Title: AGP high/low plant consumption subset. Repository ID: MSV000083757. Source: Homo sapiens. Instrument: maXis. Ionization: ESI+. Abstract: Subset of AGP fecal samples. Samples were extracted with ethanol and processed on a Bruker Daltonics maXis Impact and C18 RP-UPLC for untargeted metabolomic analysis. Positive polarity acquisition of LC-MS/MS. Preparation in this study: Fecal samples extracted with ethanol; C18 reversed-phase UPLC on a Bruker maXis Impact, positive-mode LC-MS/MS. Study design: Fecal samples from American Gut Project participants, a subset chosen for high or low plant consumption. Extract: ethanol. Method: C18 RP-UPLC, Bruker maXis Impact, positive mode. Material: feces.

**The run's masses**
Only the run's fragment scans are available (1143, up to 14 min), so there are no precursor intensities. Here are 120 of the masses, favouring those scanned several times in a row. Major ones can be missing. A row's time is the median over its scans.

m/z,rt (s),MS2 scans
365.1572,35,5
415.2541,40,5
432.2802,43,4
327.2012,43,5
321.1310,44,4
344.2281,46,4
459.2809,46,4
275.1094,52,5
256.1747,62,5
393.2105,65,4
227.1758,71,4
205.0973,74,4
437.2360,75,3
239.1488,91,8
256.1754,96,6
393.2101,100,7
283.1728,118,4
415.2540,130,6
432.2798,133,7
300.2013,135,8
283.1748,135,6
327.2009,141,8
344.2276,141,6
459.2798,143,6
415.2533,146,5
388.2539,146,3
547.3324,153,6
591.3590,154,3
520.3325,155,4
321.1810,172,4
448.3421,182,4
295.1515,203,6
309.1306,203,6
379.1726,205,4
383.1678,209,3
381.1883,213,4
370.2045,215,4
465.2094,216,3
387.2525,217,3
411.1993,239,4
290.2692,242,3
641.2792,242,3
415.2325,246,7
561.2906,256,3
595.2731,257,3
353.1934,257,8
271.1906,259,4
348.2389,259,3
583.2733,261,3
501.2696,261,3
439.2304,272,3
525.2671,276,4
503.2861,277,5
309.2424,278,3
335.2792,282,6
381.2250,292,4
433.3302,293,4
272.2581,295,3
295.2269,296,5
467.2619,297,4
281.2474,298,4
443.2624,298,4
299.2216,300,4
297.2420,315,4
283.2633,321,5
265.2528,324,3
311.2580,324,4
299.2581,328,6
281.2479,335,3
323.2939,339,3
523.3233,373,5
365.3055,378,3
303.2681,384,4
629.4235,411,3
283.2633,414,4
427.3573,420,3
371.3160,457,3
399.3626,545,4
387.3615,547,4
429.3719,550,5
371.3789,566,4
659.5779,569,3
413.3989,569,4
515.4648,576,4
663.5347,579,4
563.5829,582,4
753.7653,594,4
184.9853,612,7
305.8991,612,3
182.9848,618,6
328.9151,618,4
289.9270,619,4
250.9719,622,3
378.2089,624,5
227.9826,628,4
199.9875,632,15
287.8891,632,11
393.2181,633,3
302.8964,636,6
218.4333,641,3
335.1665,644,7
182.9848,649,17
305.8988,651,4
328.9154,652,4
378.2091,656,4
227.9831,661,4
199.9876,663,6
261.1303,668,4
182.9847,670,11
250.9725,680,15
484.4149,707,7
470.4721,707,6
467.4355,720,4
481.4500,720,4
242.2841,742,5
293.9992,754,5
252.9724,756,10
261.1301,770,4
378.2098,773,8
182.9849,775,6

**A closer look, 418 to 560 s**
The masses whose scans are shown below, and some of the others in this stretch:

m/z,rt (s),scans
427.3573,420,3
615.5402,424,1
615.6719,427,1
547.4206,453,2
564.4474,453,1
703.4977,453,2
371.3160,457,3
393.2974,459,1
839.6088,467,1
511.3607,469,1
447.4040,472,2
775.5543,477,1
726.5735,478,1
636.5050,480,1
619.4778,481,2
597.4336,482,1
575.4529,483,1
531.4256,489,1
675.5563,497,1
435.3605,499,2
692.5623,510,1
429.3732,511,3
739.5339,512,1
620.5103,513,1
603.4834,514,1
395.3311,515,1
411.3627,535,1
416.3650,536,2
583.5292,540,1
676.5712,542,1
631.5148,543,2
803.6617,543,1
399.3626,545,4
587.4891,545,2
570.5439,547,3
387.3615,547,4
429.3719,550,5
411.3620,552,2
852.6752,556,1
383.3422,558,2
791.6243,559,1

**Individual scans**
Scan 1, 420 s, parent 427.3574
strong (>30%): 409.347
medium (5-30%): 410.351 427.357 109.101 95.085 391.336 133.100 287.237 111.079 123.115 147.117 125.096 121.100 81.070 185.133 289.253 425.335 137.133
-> Ion formula C29H47O2+; adduct and structure open.

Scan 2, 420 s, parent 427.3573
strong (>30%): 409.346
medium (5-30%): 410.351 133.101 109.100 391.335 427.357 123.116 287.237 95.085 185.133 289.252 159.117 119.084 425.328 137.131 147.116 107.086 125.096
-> Ion formula C29H47O2+; adduct and structure open.

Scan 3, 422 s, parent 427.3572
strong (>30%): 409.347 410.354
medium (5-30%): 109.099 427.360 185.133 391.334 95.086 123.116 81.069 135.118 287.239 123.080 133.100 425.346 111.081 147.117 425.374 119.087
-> Mass differences fit 2 H2O to 391.334. By mass alone: 123.116 C9H15+, 123.080 C8H11O+.

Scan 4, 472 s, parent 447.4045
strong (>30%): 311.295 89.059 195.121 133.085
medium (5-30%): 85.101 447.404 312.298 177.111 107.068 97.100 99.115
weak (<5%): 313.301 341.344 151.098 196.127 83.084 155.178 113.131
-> By mass alone: 89.059 C4H9O2+, 85.101 C6H13+. Commonly read as 89.059 (polyethylene glycol unit), though other structures fit.

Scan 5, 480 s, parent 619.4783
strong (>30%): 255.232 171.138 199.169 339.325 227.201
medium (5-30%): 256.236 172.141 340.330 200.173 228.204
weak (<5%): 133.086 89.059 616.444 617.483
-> Ion formula C34H67O9+; adduct and structure open. Another ion of the same compound would help confirm this.
Peak formulas, by exact mass: m/z 339.325 C22H43O2+ | m/z 199.169 C12H23O2+ | m/z 171.138 C10H19O2+

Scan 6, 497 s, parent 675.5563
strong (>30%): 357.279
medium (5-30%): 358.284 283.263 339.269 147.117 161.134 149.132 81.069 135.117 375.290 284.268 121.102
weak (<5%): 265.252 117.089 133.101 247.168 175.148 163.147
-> Ion C42H75O6+, likely [M+H]+ of C42H74O6; structure open.

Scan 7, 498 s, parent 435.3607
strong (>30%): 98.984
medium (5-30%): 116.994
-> Best ion formula, uncertain: C24H52O4P+.
Ranked candidates for C24H51O4P [M+H]+: Tris(2-ethylhexyl)phosphate, CCCCC(CC)COP(=O)(OCC(CC)CCCC)OCC(CC)CCCC, p=0.48 | something else, p=0.52
Peak formulas, by exact mass: m/z 98.984 H4O4P+

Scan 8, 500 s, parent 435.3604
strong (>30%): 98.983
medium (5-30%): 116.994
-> Tentatively Tris(2-ethylhexyl)phosphate, CCCCC(CC)COP(=O)(OCC(CC)CCCC)OCC(CC)CCCC or a related isomer (C24H51O4P, [M+H]+). Likely class: Organic phosphoric acids and derivatives.
Ranked candidates for C24H51O4P [M+H]+: Tris(2-ethylhexyl)phosphate, CCCCC(CC)COP(=O)(OCC(CC)CCCC)OCC(CC)CCCC, p=0.48 | something else, p=0.52
Peak formulas, by exact mass: m/z 98.983 H4O4P+

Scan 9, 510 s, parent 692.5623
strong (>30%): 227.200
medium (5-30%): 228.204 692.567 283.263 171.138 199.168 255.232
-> By mass alone: 171.138 C10H19O2+. Formula candidates: C45H74NO4+, score 0.27.

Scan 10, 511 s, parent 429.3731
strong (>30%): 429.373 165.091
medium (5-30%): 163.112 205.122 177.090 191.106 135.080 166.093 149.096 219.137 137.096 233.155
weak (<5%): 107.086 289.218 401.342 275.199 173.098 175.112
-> Ion formula C29H49O2+; adduct and structure open. Likely class: Prenol lipids.
Ranked candidates: Cc1c(C)c2c(c(C)c1O)C=CC(C)(CCCC(C)CCCC(C)CCCC(C)C)O2 as [M+H]+, p=0.12 | Tocopherylquinone, CC1=C(C)C(=O)C(CCC(C)(O)CCCC(C)CCCC(C)CCCC(C)C)=C(C)C1=O as [M+H-H2O]+, p=0.09 | Cc1c(C)c2c(c(C)c1O)CCC(C)(CCCC(C)CCCC(C)CCCC(C)(C)O)O2 as [M+H-H2O]+, p=0.04 | 13-hydroxy-alpha-tocopherol, Cc1c(C)c2c(c(C)c1O)CCC(C)(CCCC(C)CCCC(C)CCCC(C)CO)O2 as [M+H-H2O]+, p=0.03 | something else, p=0.72
Peak formulas, by exact mass: m/z 429.373 C29H49O2+ precursor | m/z 275.199 C18H27O2+ | m/z 219.137 C14H19O2+ | m/z 205.122 C13H17O2+ | m/z 191.106 C12H15O2+ | m/z 177.090 C11H13O2+ | m/z 175.112 C12H15O+ | m/z 165.091 C10H13O2+ | m/z 163.112 C11H15O+ | m/z 137.096 C9H13O+ | m/z 135.080 C9H11O+

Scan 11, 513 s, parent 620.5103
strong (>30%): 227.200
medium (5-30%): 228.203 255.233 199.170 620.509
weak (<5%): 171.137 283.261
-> Tentatively CCCCCCCCCCCC(=O)OCCOCCOCCOCCOCCOC(=O)CCCCCCCCCCC or a related isomer (C34H66O8, [M+NH4]+). Likely class: Fatty Acyls.
Peak formulas, by exact mass: m/z 620.509 C34H70NO8+ precursor | m/z 227.200 C14H27O2+

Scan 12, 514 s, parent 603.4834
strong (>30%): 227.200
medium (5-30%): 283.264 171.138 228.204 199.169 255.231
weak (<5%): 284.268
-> Appears at about the same time as scan 11, and together they fit one molecule, C34H66O8, as [M+NH4]+ there and [M+H]+ here. So this ion is probably C34H67O8+.
Peak formulas, by exact mass: m/z 255.231 C16H31O2+ | m/z 227.200 C14H27O2+ | m/z 171.138 C10H19O2+

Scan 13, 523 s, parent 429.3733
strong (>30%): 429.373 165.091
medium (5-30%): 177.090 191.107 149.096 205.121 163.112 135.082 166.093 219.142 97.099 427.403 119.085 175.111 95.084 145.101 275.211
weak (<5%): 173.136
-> Ion formula C29H49O2+; adduct and structure open. This scan alone may not settle the call.
Peak formulas, by exact mass: m/z 429.373 C29H49O2+ precursor | m/z 205.121 C13H17O2+ | m/z 191.107 C12H15O2+ | m/z 177.090 C11H13O2+ | m/z 175.111 C12H15O+ | m/z 165.091 C10H13O2+ | m/z 163.112 C11H15O+ | m/z 149.096 C10H13O+ | m/z 145.101 C11H13+ | m/z 119.085 C9H11+ | m/z 95.084 C7H11+

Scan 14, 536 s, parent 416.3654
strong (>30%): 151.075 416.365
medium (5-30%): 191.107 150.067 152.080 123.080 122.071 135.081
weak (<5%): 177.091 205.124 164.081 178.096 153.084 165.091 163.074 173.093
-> By mass alone: 151.075 C9H11O2+, 123.080 C8H11O+.

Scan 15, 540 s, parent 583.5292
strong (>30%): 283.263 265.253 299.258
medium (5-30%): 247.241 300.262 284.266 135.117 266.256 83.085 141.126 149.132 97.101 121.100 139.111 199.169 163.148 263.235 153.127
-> Ion C36H71O5+, likely [M+H]+ of C36H70O5; structure open.
Ranked candidates for C36H70O5 [M+H]+: 12-(12-hydroxyoctadecanoyloxy)octadecanoic acid, CCCCCCC(O)CCCCCCCCCCC(=O)OC(CCCCCC)CCCCCCCCCCC(=O)O, p=0.07 | 12-(7-hydroxyoctadecanoyloxy)octadecanoic acid, CCCCCCCCCCCC(O)CCCCCC(=O)OC(CCCCCC)CCCCCCCCCCC(=O)O, p=0.05 | 18-(18-hydroxyoctadecanoyloxy)octadecanoic acid, O=C(O)CCCCCCCCCCCCCCCCCOC(=O)CCCCCCCCCCCCCCCCCO, p=0.03 | something else, p=0.85
Peak formulas, by exact mass: m/z 299.258 C18H35O3+ | m/z 283.263 C18H35O2+ | m/z 263.235 C18H31O+ | m/z 247.241 C18H31+ | m/z 163.148 C12H19+ | m/z 153.127 C10H17O+ | m/z 149.132 C11H17+ | m/z 141.126 C9H17O+ | m/z 139.111 C9H15O+ | m/z 135.117 C10H15+ | m/z 121.100 C9H13+ | m/z 97.101 C7H13+ | m/z 83.085 C6H11+

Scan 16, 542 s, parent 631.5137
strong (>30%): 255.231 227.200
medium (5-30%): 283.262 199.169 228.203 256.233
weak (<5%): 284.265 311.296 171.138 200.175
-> Formula candidates: C36H71O8+, score 0.69. The first would be C36H70O8 as [M+H]+. Under C36H71O8+: fragments: 283.262 C18H35O2+, 255.231 C16H31O2+, 227.200 C14H27O2+, 199.169 C12H23O2+.

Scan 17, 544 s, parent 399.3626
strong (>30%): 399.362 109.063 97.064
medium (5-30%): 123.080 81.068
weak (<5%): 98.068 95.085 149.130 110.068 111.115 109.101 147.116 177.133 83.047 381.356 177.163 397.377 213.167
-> Ion formula C28H47O+; adduct and structure open. This scan alone may not settle the call.

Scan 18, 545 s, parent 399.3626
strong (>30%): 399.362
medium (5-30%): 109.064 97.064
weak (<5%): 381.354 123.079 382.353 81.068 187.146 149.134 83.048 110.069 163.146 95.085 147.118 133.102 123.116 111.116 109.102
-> [M+H]+ of C28H46O; best candidate, uncertain: campest-4-en-3-one, CC(C)C(C)CCC(C)C1CCC2C3CCC4=CC(=O)CCC4(C)C3CCC12C. Likely class: Steroids and steroid derivatives.
Ranked candidates for C28H46O [M+H]+: campest-4-en-3-one, CC(C)C(C)CCC(C)C1CCC2C3CCC4=CC(=O)CCC4(C)C3CCC12C, p=0.69 | CCC(C)CCCC(C)C1CCC2C3CCC4=CC(=O)CCC4(C)C3CCC12C, p=0.03 | something else, p=0.28
Peak formulas, by exact mass: m/z 399.362 C28H47O+ precursor | m/z 163.146 C12H19+ | m/z 123.116 C9H15+ | m/z 123.079 C8H11O+ | m/z 111.116 C8H15+ | m/z 109.064 C7H9O+ | m/z 97.064 C6H9O+ | m/z 95.085 C7H11+ | m/z 83.048 C5H7O+

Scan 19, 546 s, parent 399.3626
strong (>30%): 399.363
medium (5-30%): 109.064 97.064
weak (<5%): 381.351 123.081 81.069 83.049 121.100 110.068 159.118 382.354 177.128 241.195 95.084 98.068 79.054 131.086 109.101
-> Mass differences fit H2O to 381.351. Formula candidates: C28H47O+, score 0.95. Under C28H47O+: fragments: 123.081 C8H11O+, 121.100 C9H13+, 109.064 C7H9O+, 97.064 C6H9O+, 95.084 C7H11+, 83.049 C5H7O+, 81.069 C6H9+.

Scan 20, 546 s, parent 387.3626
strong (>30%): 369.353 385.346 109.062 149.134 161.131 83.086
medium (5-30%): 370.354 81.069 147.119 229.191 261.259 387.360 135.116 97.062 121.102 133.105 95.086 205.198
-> Ion formula C27H47O+; adduct and structure open. This scan alone may not settle the call.

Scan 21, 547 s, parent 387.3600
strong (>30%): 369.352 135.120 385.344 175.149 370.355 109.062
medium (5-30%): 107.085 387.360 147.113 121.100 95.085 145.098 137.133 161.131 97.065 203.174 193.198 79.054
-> Ion formula C27H47O+; adduct and structure open. This scan alone may not settle the call.

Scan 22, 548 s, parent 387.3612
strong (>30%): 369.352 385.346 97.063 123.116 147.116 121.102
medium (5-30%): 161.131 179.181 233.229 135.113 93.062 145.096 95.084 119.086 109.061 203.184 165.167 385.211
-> Ion formula C27H47O+; adduct and structure open.

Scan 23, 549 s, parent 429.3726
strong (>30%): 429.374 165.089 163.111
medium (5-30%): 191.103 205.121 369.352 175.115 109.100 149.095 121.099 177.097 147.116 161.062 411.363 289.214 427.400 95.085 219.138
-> By mass alone: 163.111 C11H15O+, 147.116 C11H15+, 109.100 C8H13+, 95.085 C7H11+.

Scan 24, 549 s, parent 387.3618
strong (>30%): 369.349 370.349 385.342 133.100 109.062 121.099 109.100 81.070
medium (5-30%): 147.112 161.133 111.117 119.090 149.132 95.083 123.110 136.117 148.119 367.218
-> Ion formula C27H47O+; adduct and structure open. Some main peaks are unassigned, so the spectrum may be mixed.

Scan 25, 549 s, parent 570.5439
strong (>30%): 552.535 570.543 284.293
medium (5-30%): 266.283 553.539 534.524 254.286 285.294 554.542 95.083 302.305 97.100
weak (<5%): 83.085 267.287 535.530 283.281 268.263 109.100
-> Ion formula C35H72NO4+; adduct and structure open.

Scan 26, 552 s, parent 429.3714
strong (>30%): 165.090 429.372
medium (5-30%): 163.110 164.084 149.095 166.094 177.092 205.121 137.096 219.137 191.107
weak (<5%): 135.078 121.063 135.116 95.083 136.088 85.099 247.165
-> Ion formula C29H49O2+; adduct and structure open. This scan alone may not settle the call.
Peak formulas, by exact mass: m/z 429.372 C29H49O2+ precursor | m/z 219.137 C14H19O2+ | m/z 205.121 C13H17O2+ | m/z 191.107 C12H15O2+ | m/z 165.090 C10H13O2+ | m/z 163.110 C11H15O+ | m/z 149.095 C10H13O+ | m/z 137.096 C9H13O+

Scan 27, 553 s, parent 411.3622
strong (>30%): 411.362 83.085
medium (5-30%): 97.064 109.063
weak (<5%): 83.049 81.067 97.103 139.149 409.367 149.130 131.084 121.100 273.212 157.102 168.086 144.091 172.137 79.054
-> Best ion formula, uncertain: C29H47O+. This scan alone may not settle the call.
Ranked candidates for C29H46O [M+H]+: Stigmasta-4,22-dien-3-one, CCC(C=CC(C)C1CCC2C3CCC4=CC(=O)CCC4(C)C3CCC12C)C(C)C, p=0.12 | CCC(=CCC(C)C)C(C)C1CCC2C3CCC4=CC(=O)CCC4(C)C3CCC12C, p=0.05 | C=C(CCC(C)C1CCC2C3CCC4=CC(=O)CCC4(C)C3CCC12C)C(C)(C)C, p=0.04 | Stigmasta-4,6-dien-3-one, CCC(CCC(C)C1CCC2C3C=CC4=CC(=O)CCC4(C)C3CCC12C)C(C)C, p=0.03 | something else, p=0.76
Peak formulas, by exact mass: m/z 411.362 C29H47O+ precursor | m/z 131.084 C10H11+ | m/z 121.100 C9H13+ | m/z 97.064 C6H9O+ | m/z 83.085 C6H11+ | m/z 83.049 C5H7O+ | m/z 79.054 C6H7+

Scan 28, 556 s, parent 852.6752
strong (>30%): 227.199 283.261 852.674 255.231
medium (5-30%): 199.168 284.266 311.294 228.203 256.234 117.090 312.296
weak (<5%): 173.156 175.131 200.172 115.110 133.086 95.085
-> Ion C46H94NO12+, likely [M+NH4]+ of C46H90O12; structure open. Likely class: Glycerolipids.
Ranked candidates for C46H90O12 [M+NH4]+: CCCCCCCCCCCCCCCC(=O)OCCOCCOCCOCCOCCOCCOCCOCCOCCOC(=O)CCCCCCCCCCC, p=0.48 | CCCCCCCCCCCCCC(=O)OCCOCCOCCOCCOCCOCCOCCOCCOCCOC(=O)CCCCCCCCCCCCC (in silico), p=0.06 | something else, p=0.46
Peak formulas, by exact mass: m/z 852.674 C46H94NO12+ precursor | m/z 311.294 C20H39O2+ | m/z 283.261 C18H35O2+ | m/z 255.231 C16H31O2+ | m/z 227.199 C14H27O2+ | m/z 199.168 C12H23O2+ | m/z 117.090 C6H13O2+

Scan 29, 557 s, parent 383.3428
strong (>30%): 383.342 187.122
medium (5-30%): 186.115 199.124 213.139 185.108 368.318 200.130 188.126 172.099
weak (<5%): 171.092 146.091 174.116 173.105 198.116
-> Best ion formula, uncertain: C26H43N2+. This scan alone may not settle the call.
Peak formulas, by exact mass: m/z 383.342 C26H43N2+ precursor | m/z 187.122 C12H15N2+ | m/z 171.092 C11H11N2+

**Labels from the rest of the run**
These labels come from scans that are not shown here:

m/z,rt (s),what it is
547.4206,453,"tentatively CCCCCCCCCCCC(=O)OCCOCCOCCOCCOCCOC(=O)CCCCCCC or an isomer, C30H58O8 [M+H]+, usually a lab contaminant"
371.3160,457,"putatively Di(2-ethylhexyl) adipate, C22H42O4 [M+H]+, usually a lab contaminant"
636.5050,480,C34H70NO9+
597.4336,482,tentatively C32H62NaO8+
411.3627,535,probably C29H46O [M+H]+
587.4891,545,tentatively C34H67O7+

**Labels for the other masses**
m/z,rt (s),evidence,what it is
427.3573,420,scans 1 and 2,probably C29H47O2+
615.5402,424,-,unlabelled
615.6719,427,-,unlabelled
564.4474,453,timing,"probably [M+NH4]+ of the molecule that gives 547.4206 (tentatively CCCCCCCCCCCC(=O)OCCOCCOCCOCCOCCOC(=O)CCCCCCC or an isomer), usually a lab contaminant"
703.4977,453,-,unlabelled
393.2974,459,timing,"probably [M+Na]+ of the molecule that gives 371.3160 (putatively Di(2-ethylhexyl) adipate), usually a lab contaminant"
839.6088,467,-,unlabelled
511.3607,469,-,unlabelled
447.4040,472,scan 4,unlabelled
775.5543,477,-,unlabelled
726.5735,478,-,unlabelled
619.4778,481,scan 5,probably C34H67O9+
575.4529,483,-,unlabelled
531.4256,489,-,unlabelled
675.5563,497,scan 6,probably C42H74O6 [M+H]+
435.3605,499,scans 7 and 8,"tentatively Tris(2-ethylhexyl)phosphate or an isomer, C24H51O4P [M+H]+, usually a lab contaminant"
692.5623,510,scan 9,unlabelled
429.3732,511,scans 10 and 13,C29H49O2+
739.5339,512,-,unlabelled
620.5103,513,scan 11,"tentatively CCCCCCCCCCCC(=O)OCCOCCOCCOCCOCCOC(=O)CCCCCCCCCCC or an isomer, C34H66O8 [M+NH4]+, usually a lab contaminant"
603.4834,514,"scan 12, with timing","probably [M+H]+ of the molecule that gives 620.5103 (C34H66O8), usually a lab contaminant"
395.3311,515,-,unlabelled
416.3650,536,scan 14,unlabelled
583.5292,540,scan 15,probably C36H70O5 [M+H]+
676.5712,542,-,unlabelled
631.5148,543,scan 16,unlabelled
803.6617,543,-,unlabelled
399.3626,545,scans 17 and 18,"tentatively campest-4-en-3-one, C28H46O [M+H]+"
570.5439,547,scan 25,probably C35H72NO4+
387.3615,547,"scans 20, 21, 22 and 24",probably C27H47O+
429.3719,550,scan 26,probably C29H49O2+
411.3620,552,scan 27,tentatively C29H47O+
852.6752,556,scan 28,probably C46H90O12 [M+NH4]+
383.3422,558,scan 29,tentatively C26H43N2+
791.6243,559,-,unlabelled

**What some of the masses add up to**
- At 453 s, 2 masses probably come from one molecule, tentatively CCCCCCCCCCCC(=O)OCCOCCOCCOCCOCCOC(=O)CCCCCCC or an isomer (C30H58O8), usually a lab contaminant: 547.4206 [M+H]+ and 564.4474 [M+NH4]+.
- At 457 s, 2 masses probably come from one molecule, putatively Di(2-ethylhexyl) adipate (C22H42O4), usually a lab contaminant: 371.3160 [M+H]+ and 393.2974 [M+Na]+.
- At 513 s, 2 masses probably come from one molecule, tentatively CCCCCCCCCCCC(=O)OCCOCCOCCOCCOCCOC(=O)CCCCCCCCCCC or an isomer (C34H66O8), usually a lab contaminant: 620.5103 [M+NH4]+ and 603.4834 [M+H]+.